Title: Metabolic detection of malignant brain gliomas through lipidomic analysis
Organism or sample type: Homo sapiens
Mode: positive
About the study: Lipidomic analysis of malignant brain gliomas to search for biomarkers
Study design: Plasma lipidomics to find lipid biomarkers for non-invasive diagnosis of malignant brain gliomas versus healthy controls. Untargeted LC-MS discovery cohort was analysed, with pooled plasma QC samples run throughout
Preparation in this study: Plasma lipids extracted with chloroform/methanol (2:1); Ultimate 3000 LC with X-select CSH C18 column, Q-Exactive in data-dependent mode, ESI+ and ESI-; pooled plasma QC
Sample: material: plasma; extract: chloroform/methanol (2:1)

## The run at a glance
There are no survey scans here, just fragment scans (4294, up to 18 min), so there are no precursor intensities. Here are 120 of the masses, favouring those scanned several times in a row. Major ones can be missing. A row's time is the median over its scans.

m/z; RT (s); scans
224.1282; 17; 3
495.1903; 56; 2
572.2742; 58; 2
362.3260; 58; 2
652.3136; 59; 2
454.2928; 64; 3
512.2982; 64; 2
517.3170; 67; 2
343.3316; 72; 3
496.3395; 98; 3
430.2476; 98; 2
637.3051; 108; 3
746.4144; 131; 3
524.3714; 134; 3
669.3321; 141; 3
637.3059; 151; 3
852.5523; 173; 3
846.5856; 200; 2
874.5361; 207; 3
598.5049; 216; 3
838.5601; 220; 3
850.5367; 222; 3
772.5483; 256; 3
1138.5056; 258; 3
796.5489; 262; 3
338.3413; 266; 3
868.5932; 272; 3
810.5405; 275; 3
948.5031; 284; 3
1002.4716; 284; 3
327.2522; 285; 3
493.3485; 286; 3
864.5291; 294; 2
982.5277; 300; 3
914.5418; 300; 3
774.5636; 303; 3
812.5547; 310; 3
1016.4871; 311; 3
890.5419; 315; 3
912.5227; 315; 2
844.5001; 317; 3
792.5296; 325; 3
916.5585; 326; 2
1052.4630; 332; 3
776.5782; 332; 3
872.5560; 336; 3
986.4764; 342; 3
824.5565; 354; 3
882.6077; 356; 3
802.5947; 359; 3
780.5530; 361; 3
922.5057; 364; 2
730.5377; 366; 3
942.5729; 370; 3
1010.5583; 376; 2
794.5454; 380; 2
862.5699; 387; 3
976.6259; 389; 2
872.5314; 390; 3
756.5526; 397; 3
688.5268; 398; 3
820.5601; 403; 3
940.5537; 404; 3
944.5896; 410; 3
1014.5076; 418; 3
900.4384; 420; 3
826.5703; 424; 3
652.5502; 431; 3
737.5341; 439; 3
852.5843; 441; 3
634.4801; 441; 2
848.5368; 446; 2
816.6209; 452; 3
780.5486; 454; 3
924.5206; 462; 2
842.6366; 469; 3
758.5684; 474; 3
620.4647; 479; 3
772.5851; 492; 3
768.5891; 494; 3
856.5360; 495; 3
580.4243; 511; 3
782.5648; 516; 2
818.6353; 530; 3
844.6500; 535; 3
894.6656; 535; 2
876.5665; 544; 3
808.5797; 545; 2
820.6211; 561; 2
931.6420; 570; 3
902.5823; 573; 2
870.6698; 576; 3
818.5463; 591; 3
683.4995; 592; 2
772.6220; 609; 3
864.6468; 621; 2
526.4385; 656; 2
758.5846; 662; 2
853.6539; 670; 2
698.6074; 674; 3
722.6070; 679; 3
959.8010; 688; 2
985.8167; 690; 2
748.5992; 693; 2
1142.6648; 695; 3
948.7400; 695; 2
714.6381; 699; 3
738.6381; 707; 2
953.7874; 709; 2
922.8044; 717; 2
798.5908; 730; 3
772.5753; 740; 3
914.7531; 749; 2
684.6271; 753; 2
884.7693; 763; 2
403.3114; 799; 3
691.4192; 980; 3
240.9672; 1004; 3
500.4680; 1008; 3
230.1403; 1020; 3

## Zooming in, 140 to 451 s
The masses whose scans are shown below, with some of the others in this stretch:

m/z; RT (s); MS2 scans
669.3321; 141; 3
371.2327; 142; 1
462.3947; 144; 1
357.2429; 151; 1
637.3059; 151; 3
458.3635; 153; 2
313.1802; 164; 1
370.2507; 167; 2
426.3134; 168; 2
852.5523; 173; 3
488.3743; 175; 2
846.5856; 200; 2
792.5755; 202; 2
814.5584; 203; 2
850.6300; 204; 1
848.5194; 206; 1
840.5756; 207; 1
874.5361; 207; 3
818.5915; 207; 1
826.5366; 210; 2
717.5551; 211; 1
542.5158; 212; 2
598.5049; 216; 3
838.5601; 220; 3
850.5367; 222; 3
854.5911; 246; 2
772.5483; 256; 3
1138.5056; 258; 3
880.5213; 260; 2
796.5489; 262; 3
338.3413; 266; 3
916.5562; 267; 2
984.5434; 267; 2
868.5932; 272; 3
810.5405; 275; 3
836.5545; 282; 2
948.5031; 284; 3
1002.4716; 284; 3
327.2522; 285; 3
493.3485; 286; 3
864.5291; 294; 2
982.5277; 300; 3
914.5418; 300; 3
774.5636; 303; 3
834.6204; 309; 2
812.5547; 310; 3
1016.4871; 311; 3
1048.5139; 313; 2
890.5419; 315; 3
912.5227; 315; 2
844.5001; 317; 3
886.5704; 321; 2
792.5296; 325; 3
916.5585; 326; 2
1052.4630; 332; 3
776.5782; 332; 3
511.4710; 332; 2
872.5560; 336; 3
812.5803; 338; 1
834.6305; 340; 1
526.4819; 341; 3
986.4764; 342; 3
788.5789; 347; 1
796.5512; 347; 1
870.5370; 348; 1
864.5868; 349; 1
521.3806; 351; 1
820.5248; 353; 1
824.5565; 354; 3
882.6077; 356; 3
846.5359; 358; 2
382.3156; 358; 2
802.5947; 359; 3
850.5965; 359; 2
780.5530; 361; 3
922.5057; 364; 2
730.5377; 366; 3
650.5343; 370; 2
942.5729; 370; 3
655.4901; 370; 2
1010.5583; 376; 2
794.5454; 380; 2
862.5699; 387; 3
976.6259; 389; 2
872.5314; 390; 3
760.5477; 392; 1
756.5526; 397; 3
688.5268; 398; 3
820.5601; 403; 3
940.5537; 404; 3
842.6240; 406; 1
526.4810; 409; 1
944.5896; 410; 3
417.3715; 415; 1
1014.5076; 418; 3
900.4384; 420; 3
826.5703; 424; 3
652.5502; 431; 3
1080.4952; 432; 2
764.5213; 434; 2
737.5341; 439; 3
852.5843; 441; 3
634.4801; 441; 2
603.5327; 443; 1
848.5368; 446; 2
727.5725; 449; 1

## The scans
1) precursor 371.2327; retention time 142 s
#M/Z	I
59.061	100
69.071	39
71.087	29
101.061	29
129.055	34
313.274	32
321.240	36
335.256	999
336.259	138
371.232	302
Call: Ion C19H37ClNaO3+, likely [M+Na]+ of C19H37ClO3; structure open.
Candidates for C19H37ClO3 [M+Na]+, with the chance of each:
- methyl 9-chloro-10-hydroxyoctadecanoate, CCCCCCCCC(O)C(Cl)CCCCCCCC(=O)OC, p=11%
- methyl 10-chloro-9-hydroxyoctadecanoate, CCCCCCCCC(Cl)C(O)CCCCCCCC(=O)OC, p=9%
- (3-chloro-2-hydroxypropyl) hexadecanoate, CCCCCCCCCCCCCCCC(=O)OCC(O)CCl, p=8%
- methyl 11-chloro-12-hydroxyoctadecanoate, CCCCCCC(O)C(Cl)CCCCCCCCCC(=O)OC, p=6%
- methyl 12-chloro-11-hydroxyoctadecanoate, CCCCCCC(Cl)C(O)CCCCCCCCCC(=O)OC, p=5%
- none of these, p=61%
Fragment ions:
- 371.232 C19H37ClNaO3+ (precursor)
- 335.256 C19H36NaO3+ (HCl lost)

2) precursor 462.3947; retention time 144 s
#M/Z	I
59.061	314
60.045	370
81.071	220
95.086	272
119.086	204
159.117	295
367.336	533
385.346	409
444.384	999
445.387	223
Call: Ion formula probably C29H52NO3+. Class: Steroids and steroid derivatives.
Fragment ions:
- 444.384 C29H50NO2+ (H2O lost)
- 385.346 C27H45O+ (C2H7NO2 lost)
- 367.336 C27H43+
- 159.117 C12H15+
- 119.086 C9H11+
- 95.086 C7H11+
- 81.071 C6H9+
- 60.045 C2H6NO+

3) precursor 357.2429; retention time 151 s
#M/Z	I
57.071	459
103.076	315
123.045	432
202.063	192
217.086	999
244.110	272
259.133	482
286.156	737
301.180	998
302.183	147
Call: Ion formula probably C23H33O3+.
Fragment ions:
- 301.180 C19H25O3+ (C4H8 lost)
- 286.156 C18H22O3+•
- 259.133 C16H19O3+ (C7H14 lost)
- 244.110 C15H16O3+•
- 217.086 C13H13O3+ (C10H20 lost)
- 202.063 C12H10O3+•
- 123.045 C7H7O2+
- 103.076 C5H11O2+
- 57.071 C4H9+

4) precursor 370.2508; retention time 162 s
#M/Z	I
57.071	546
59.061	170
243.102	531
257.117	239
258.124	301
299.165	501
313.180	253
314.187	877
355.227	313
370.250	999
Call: Low-mass fragments fit 59.061 C2H7N2+, 57.071 C4H9+. No formula scored well. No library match.

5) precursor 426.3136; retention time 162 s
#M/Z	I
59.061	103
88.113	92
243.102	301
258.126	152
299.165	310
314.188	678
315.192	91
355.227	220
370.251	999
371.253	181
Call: Neutral losses: C4H8 to 370.251. Low-mass fragments fit 88.113 C5H14N+, 59.061 C2H7N2+. No formula scored well. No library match.

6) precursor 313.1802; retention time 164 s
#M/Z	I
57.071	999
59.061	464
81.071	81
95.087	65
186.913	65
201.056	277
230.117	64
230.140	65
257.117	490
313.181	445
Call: Composition C20H25O3+; not identified further.
Candidates for C20H24O3 [M+H]+, with the chance of each:
- CC(C)(C)c1cc(C=C2C(=O)C=CC2=O)cc(C(C)(C)C)c1O, p=42%
- CC(C)(C)c1cc(C2=CC(=O)C=CC2=O)cc(C(C)(C)C)c1O, p=13%
- none of these, p=45%
Fragment ions:
- 313.181 C20H25O3+ (precursor)
- 257.117 C16H17O3+ (C4H8 lost)
- 201.056 C12H9O3+ (C8H16 lost)
- 95.087 C7H11+
- 81.071 C6H9+
- 57.071 C4H9+

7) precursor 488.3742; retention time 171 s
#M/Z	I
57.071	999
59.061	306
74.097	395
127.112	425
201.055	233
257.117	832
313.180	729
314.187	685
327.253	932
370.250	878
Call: Low-mass fragments fit 74.097 C4H12N+, 59.061 C2H7N2+, 57.071 C4H9+. No formula scored well. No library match.

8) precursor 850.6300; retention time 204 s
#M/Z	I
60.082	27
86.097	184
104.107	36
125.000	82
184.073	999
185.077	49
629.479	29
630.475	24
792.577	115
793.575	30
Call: Composition C49H89NO8P+; not identified further. Class: Glycerophospholipids.
Fragment ions:
- 125.000 C2H6O4P+
- 86.097 C5H12N+

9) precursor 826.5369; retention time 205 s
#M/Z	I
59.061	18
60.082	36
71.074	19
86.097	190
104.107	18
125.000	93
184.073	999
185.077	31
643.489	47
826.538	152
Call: [M+H]+ of PC 40:10, C48H76NO8P (rule-based lipid annotation).
Fragment ions:
- 826.538 C48H77NO8P+ (precursor)
- 125.000 C2H6O4P+
- 86.097 C5H12N+

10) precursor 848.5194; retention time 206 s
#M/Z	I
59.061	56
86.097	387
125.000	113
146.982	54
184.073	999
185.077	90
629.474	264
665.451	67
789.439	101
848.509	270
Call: Appears at about the same time as scan 9, and together they fit one molecule, C48H76NO8P, as [M+H]+ there and [M+Na]+ here. So this ion is probably C48H76NNaO8P+.
Fragment ions:
- 146.982 C2H5NaO4P+
- 86.097 C5H12N+

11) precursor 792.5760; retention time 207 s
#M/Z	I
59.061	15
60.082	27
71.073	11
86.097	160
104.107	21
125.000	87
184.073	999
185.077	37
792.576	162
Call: [M+H]+ of PC 34:1;O2, C42H82NO10P.
Fragment ions:
- 792.576 C42H83NO10P+ (precursor)
- 125.000 C2H6O4P+
- 86.097 C5H12N+

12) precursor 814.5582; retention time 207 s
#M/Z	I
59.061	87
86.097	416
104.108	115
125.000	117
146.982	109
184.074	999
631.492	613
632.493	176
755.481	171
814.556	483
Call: Appears at about the same time as scan 11, and together they fit one molecule, C42H82NO10P, as [M+H]+ there and [M+Na]+ here. The ion is then C42H82NNaO10P+.
Fragment ions:
- 814.556 C42H82NNaO10P+ (precursor)
- 755.481 C39H73NaO10P+ (C3H9N lost)
- 146.982 C2H5NaO4P+
- 104.108 C5H14NO+
- 86.097 C5H12N+

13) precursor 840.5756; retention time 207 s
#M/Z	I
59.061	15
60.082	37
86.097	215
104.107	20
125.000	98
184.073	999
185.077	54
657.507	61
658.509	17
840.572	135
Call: Composition C44H84NNaO10P+; not identified further. Class: Glycerophospholipids. This ion alone may not settle the call.
Fragment ions:
- 840.572 C44H84NNaO10P+ (precursor)
- 86.097 C5H12N+

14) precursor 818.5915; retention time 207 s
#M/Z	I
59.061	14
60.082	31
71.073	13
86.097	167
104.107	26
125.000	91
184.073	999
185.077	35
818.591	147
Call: A weak lead: PC 36:2;O2, C44H84NO10P, [M+H]+.
Fragment ions:
- 818.591 C44H85NO10P+ (precursor)
- 125.000 C2H6O4P+
- 86.097 C5H12N+

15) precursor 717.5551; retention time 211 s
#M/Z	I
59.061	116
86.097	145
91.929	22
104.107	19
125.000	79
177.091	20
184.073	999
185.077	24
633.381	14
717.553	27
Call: Ion formula probably C39H78N2O7P+.
Fragment ions:
- 717.553 C39H78N2O7P+ (precursor)
- 125.000 C2H6O4P+
- 86.097 C5H12N+
- 59.061 C2H7N2+

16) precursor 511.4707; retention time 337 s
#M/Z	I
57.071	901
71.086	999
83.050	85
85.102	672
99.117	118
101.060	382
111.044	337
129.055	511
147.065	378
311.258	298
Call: Composition C32H63O4+; not identified further. Class: Fatty Acyls.
Fragment ions:
- 311.258 C19H35O3+
- 147.065 C6H11O4+
- 129.055 C6H9O3+
- 111.044 C6H7O2+
- 101.060 C5H9O2+
- 99.117 C7H15+
- 85.102 C6H13+
- 83.050 C5H7O+
- 71.086 C5H11+
- 57.071 C4H9+

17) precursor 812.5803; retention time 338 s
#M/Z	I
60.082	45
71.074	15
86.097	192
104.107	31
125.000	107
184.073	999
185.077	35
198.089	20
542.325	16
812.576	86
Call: Ion formula probably C45H83NO9P+.
Fragment ions:
- 812.576 C45H83NO9P+ (precursor)
- 125.000 C2H6O4P+
- 86.097 C5H12N+
- 60.082 C3H10N+

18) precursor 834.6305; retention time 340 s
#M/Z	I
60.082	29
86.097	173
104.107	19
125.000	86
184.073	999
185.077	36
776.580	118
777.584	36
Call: Ion C49H89NO7P+, likely [M+H]+ of C49H88NO7P; structure open.
Fragment ions:
- 776.580 C46H81O7P+•
- 125.000 C2H6O4P+
- 86.097 C5H12N+

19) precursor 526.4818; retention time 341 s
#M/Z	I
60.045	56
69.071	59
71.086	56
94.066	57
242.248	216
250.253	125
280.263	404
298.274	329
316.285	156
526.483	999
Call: Composition C32H64NO4+; not identified further.
Fragment ions:
- 526.483 C32H64NO4+ (precursor)
- 316.285 C18H38NO3+
- 298.274 C18H36NO2+
- 280.263 C18H34NO+
- 250.253 C17H32N+
- 242.248 C15H32NO+
- 94.066 C6H8N+
- 71.086 C5H11+
- 69.071 C5H9+
- 60.045 C2H6NO+

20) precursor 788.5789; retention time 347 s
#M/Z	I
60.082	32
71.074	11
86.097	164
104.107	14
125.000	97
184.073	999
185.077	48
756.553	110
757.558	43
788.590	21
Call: Ion formula probably C43H83NO9P+.
Fragment ions:
- 788.590 C43H83NO9P+ (precursor)
- 756.553 C42H79NO8P+ (CH4O lost)
- 125.000 C2H6O4P+
- 86.097 C5H12N+

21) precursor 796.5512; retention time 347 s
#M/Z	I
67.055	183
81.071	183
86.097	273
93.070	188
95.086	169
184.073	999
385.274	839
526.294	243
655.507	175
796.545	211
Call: Ion C44H79NO9P+, likely [M+H]+ of C44H78NO9P; structure open. Class: Glycerophospholipids. This scan alone may not settle the call.
Fragment ions:
- 796.545 C44H79NO9P+ (precursor)
- 655.507 C38H72O6P+ (C6H7NO3 lost)
- 526.294 C27H45NO7P+
- 95.086 C7H11+
- 93.070 C7H9+
- 86.097 C5H12N+
- 81.071 C6H9+
- 67.055 C5H7+

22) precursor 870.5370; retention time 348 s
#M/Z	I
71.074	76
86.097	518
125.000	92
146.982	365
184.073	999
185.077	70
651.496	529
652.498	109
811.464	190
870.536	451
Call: Neutral losses: C3H9N to 811.464. Low-mass fragments fit 86.097 C5H12N+. No formula scored well. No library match.

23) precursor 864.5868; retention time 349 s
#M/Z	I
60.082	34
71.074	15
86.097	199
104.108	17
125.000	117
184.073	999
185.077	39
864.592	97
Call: Ion formula probably C52H83NO7P+. This ion alone may not settle the call.
Fragment ions:
- 864.592 C52H83NO7P+ (precursor)
- 125.000 C2H6O4P+
- 86.097 C5H12N+

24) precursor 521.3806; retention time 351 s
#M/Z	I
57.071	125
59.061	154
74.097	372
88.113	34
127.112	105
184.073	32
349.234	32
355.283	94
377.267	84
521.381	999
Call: Composition C29H54NaO6+; not identified further.

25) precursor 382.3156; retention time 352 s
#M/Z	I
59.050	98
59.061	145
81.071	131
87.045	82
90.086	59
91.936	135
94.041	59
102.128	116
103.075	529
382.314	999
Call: Low-mass fragments fit 102.128 C6H16N+, 87.045 C4H7O2+, 81.071 C6H9+, 59.061 C2H7N2+, 59.050 C3H7O+. No formula scored well. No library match.

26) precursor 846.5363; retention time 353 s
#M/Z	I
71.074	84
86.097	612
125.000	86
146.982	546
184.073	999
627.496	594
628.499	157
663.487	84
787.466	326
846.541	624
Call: Neutral losses: C3H9N to 787.466. Low-mass fragments fit 86.097 C5H12N+. No formula scored well. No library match.

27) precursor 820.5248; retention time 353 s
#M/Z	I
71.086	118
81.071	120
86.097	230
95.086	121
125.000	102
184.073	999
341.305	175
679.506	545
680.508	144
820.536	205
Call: Neutral losses: C2H8NO4P to 679.506. Low-mass fragments fit 95.086 C7H11+, 86.097 C5H12N+, 81.071 C6H9+, 71.086 C5H11+. No formula scored well. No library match.

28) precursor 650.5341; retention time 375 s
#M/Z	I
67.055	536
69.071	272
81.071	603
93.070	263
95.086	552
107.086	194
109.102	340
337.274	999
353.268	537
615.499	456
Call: Ion C39H72NO6+, likely [M+NH4]+ of C39H68O6; structure open. Class: Glycerolipids.
Fragment ions:
- 615.499 C39H67O5+ (H2O + NH3 lost)
- 353.268 C21H37O4+
- 337.274 C21H37O3+
- 109.102 C8H13+
- 107.086 C8H11+
- 95.086 C7H11+
- 93.070 C7H9+
- 81.071 C6H9+
- 69.071 C5H9+
- 67.055 C5H7+

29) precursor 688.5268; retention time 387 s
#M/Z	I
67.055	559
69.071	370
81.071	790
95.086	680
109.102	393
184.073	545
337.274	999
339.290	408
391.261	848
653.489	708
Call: Lipid: PC O-30:2 (C38H74NO7P, [M+H]+).
Fragment ions:
- 653.489 C38H70O6P+ (H2O + NH3 lost)
- 391.261 C20H40O5P+
- 339.290 C21H39O3+
- 337.274 C21H37O3+
- 109.102 C8H13+
- 95.086 C7H11+
- 81.071 C6H9+
- 69.071 C5H9+
- 67.055 C5H7+

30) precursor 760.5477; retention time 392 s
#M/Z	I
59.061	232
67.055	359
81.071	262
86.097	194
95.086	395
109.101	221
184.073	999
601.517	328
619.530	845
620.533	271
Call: Composition C41H79NO9P+; not identified further. Class: Glycerophospholipids.
Fragment ions:
- 619.530 C39H71O5+ (C2H8NO4P lost)
- 109.101 C8H13+
- 95.086 C7H11+
- 86.097 C5H12N+
- 81.071 C6H9+
- 67.055 C5H7+

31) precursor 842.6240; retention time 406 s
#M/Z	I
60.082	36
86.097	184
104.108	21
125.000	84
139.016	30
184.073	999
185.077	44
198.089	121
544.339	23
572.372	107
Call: Ion formula probably C47H89NO9P+.
Fragment ions:
- 572.372 C30H55NO7P+
- 198.089 C6H17NO4P+
- 125.000 C2H6O4P+
- 86.097 C5H12N+

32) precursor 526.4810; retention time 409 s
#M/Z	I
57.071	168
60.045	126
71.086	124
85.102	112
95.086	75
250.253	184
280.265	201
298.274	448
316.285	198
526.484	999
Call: Composition C32H64NO4+; not identified further. This scan alone may not settle the call.
Fragment ions:
- 526.484 C32H64NO4+ (precursor)
- 316.285 C18H38NO3+
- 298.274 C18H36NO2+
- 280.265 C18H34NO+
- 250.253 C17H32N+
- 95.086 C7H11+
- 85.102 C6H13+
- 71.086 C5H11+
- 60.045 C2H6NO+
- 57.071 C4H9+

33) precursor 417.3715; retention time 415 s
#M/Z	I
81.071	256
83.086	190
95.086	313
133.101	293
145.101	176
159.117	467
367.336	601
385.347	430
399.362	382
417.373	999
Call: Ion formula probably C28H49O2+.
Candidates for C28H48O2 [M+H]+, with the chance of each:
- COC1CCC2(C)C3CCC4(C)C(C(C)CCCC(C)C)CCC4C3CC3OC32C1, p=10%
- COC1CCC2(C)C(=CCC3C2CCC2(C)C(C(C)CCCC(C)C)CCC32)C1O, p=4%
- COCC12CCC(O)CC1=CCC1C2CCC2(C)C(C(C)CCCC(C)C)CCC12, p=3%
- none of these, p=83%
Fragment ions:
- 417.373 C28H49O2+ (precursor)
- 399.362 C28H47O+ (H2O lost)
- 385.347 C27H45O+ (CH4O lost)
- 367.336 C27H43+
- 159.117 C12H15+
- 145.101 C11H13+
- 133.101 C10H13+
- 95.086 C7H11+
- 83.086 C6H11+
- 81.071 C6H9+

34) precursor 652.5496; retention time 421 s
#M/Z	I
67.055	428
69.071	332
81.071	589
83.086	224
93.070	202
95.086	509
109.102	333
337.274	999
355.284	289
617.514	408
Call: Composition C39H74NO6+; not identified further. Class: Glycerolipids.
Fragment ions:
- 617.514 C39H69O5+ (H2O + NH3 lost)
- 355.284 C21H39O4+
- 337.274 C21H37O3+
- 109.102 C8H13+
- 95.086 C7H11+
- 93.070 C7H9+
- 83.086 C6H11+
- 81.071 C6H9+
- 69.071 C5H9+
- 67.055 C5H7+

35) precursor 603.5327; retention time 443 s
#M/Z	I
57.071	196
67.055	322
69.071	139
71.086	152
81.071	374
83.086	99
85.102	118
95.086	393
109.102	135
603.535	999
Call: Ion C39H71O4+, likely [M+H-H2O]+ of C39H72O5; structure open. Class: Glycerolipids.
Fragment ions:
- 603.535 C39H71O4+ (precursor)
- 109.102 C8H13+
- 95.086 C7H11+
- 85.102 C6H13+
- 83.086 C6H11+
- 81.071 C6H9+
- 71.086 C5H11+
- 69.071 C5H9+
- 67.055 C5H7+
- 57.071 C4H9+

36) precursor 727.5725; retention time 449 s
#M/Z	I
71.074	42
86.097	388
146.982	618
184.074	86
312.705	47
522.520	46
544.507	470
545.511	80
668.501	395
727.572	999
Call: Ion C39H81N2NaO6P+, likely [M+Na]+ of C39H81N2O6P; structure open.
Fragment ions:
- 727.572 C39H81N2NaO6P+ (precursor)
- 668.501 C36H72NNaO6P+ (C3H9N lost)
- 146.982 C2H5NaO4P+
- 86.097 C5H12N+

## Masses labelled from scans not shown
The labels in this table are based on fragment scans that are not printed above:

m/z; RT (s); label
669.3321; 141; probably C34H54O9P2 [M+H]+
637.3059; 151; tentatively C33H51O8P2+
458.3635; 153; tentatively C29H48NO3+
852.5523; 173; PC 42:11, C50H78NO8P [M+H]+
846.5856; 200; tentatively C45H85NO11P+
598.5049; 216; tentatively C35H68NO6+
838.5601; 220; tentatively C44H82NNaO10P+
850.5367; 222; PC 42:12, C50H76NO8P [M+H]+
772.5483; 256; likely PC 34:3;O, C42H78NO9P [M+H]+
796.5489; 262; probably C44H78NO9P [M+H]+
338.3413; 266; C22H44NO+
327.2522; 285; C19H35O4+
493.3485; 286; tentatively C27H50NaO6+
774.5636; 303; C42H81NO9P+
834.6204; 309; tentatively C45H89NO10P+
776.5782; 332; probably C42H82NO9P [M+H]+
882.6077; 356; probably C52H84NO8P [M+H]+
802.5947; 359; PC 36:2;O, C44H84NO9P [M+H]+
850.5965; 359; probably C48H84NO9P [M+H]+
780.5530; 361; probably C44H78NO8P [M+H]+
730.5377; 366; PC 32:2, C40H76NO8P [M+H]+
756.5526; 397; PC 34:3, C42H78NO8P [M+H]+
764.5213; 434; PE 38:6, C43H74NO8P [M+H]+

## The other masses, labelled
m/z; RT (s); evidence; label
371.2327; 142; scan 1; probably C19H37ClO3 [M+Na]+
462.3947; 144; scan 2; tentatively C29H52NO3+
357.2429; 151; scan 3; tentatively C23H33O3+
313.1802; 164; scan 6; C20H25O3+
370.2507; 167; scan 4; unknown
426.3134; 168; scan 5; unknown
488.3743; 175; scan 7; unknown
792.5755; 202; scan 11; PC 34:1;O2, C42H82NO10P [M+H]+
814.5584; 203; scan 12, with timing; probably [M+Na]+ of the molecule that gives 792.5755 (PC 34:1;O2)
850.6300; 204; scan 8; C49H89NO8P+
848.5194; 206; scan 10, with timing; probably [M+Na]+ of the molecule that gives 826.5366 (PC 40:10)
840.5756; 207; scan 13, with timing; probably [M+Na]+ of the molecule that gives 818.5915 (tentatively PC 36:2;O2)
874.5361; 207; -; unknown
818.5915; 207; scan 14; tentatively PC 36:2;O2, C44H84NO10P [M+H]+
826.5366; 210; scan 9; PC 40:10, C48H76NO8P [M+H]+
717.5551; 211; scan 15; tentatively C39H78N2O7P+
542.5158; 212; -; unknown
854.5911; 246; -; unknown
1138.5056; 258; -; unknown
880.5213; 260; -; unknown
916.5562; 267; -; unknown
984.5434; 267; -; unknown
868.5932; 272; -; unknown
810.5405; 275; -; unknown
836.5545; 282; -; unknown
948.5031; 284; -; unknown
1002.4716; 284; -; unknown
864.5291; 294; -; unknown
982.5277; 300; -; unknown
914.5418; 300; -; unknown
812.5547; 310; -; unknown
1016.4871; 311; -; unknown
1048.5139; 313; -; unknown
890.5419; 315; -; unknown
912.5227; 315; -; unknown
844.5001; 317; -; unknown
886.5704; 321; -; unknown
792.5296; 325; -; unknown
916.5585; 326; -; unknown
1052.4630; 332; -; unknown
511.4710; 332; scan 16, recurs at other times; C32H63O4+ (perhaps background, or a peak's tail)
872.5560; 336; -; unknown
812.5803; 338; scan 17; tentatively C45H83NO9P+
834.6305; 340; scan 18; probably C49H88NO7P [M+H]+
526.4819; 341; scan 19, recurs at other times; C32H64NO4+ (perhaps background, or a peak's tail)
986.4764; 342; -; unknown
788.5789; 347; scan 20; tentatively C43H83NO9P+
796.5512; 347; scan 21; probably C44H78NO9P [M+H]+
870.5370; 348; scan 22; unknown
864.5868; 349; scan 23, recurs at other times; tentatively C52H83NO7P+ (perhaps background, or a peak's tail)
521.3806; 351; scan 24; probably C29H54NaO6+
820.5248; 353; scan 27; unknown
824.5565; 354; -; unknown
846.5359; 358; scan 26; unknown
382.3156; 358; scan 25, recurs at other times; unknown (perhaps background, or a peak's tail)
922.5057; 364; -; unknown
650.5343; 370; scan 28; probably C39H68O6 [M+NH4]+
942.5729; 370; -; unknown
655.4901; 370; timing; probably [M+Na]+ of the molecule that gives 650.5343 (C39H68O6)
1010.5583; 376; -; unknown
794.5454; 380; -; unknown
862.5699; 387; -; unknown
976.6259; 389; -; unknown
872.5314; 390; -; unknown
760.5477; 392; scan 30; C41H79NO9P+
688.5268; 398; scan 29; PC O-30:2, C38H74NO7P [M+H]+
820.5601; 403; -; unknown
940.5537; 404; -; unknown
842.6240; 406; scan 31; tentatively C47H89NO9P+
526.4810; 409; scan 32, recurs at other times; probably C32H64NO4+ (perhaps background, or a peak's tail)
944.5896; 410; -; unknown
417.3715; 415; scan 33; tentatively C28H49O2+
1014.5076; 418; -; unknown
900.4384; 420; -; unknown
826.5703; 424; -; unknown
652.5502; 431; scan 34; C39H74NO6+
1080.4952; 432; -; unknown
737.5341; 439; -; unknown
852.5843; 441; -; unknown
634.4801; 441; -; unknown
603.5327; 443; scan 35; probably C39H72O5 [M+H-H2O]+
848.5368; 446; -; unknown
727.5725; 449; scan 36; probably C39H81N2O6P [M+Na]+

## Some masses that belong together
- At 202 s, 2 masses probably come from one molecule, PC 34:1;O2 (C42H82NO10P): 792.5755 [M+H]+ and 814.5584 [M+Na]+.
- At 207 s, 2 masses probably come from one molecule, tentatively PC 36:2;O2 (C44H84NO10P): 818.5915 [M+H]+ and 840.5756 [M+Na]+.
- At 210 s, 2 masses probably come from one molecule, PC 40:10 (C48H76NO8P): 826.5366 [M+H]+ and 848.5194 [M+Na]+.
- At 370 s, 2 masses probably come from one molecule, C39H68O6: 650.5343 [M+NH4]+ and 655.4901 [M+Na]+.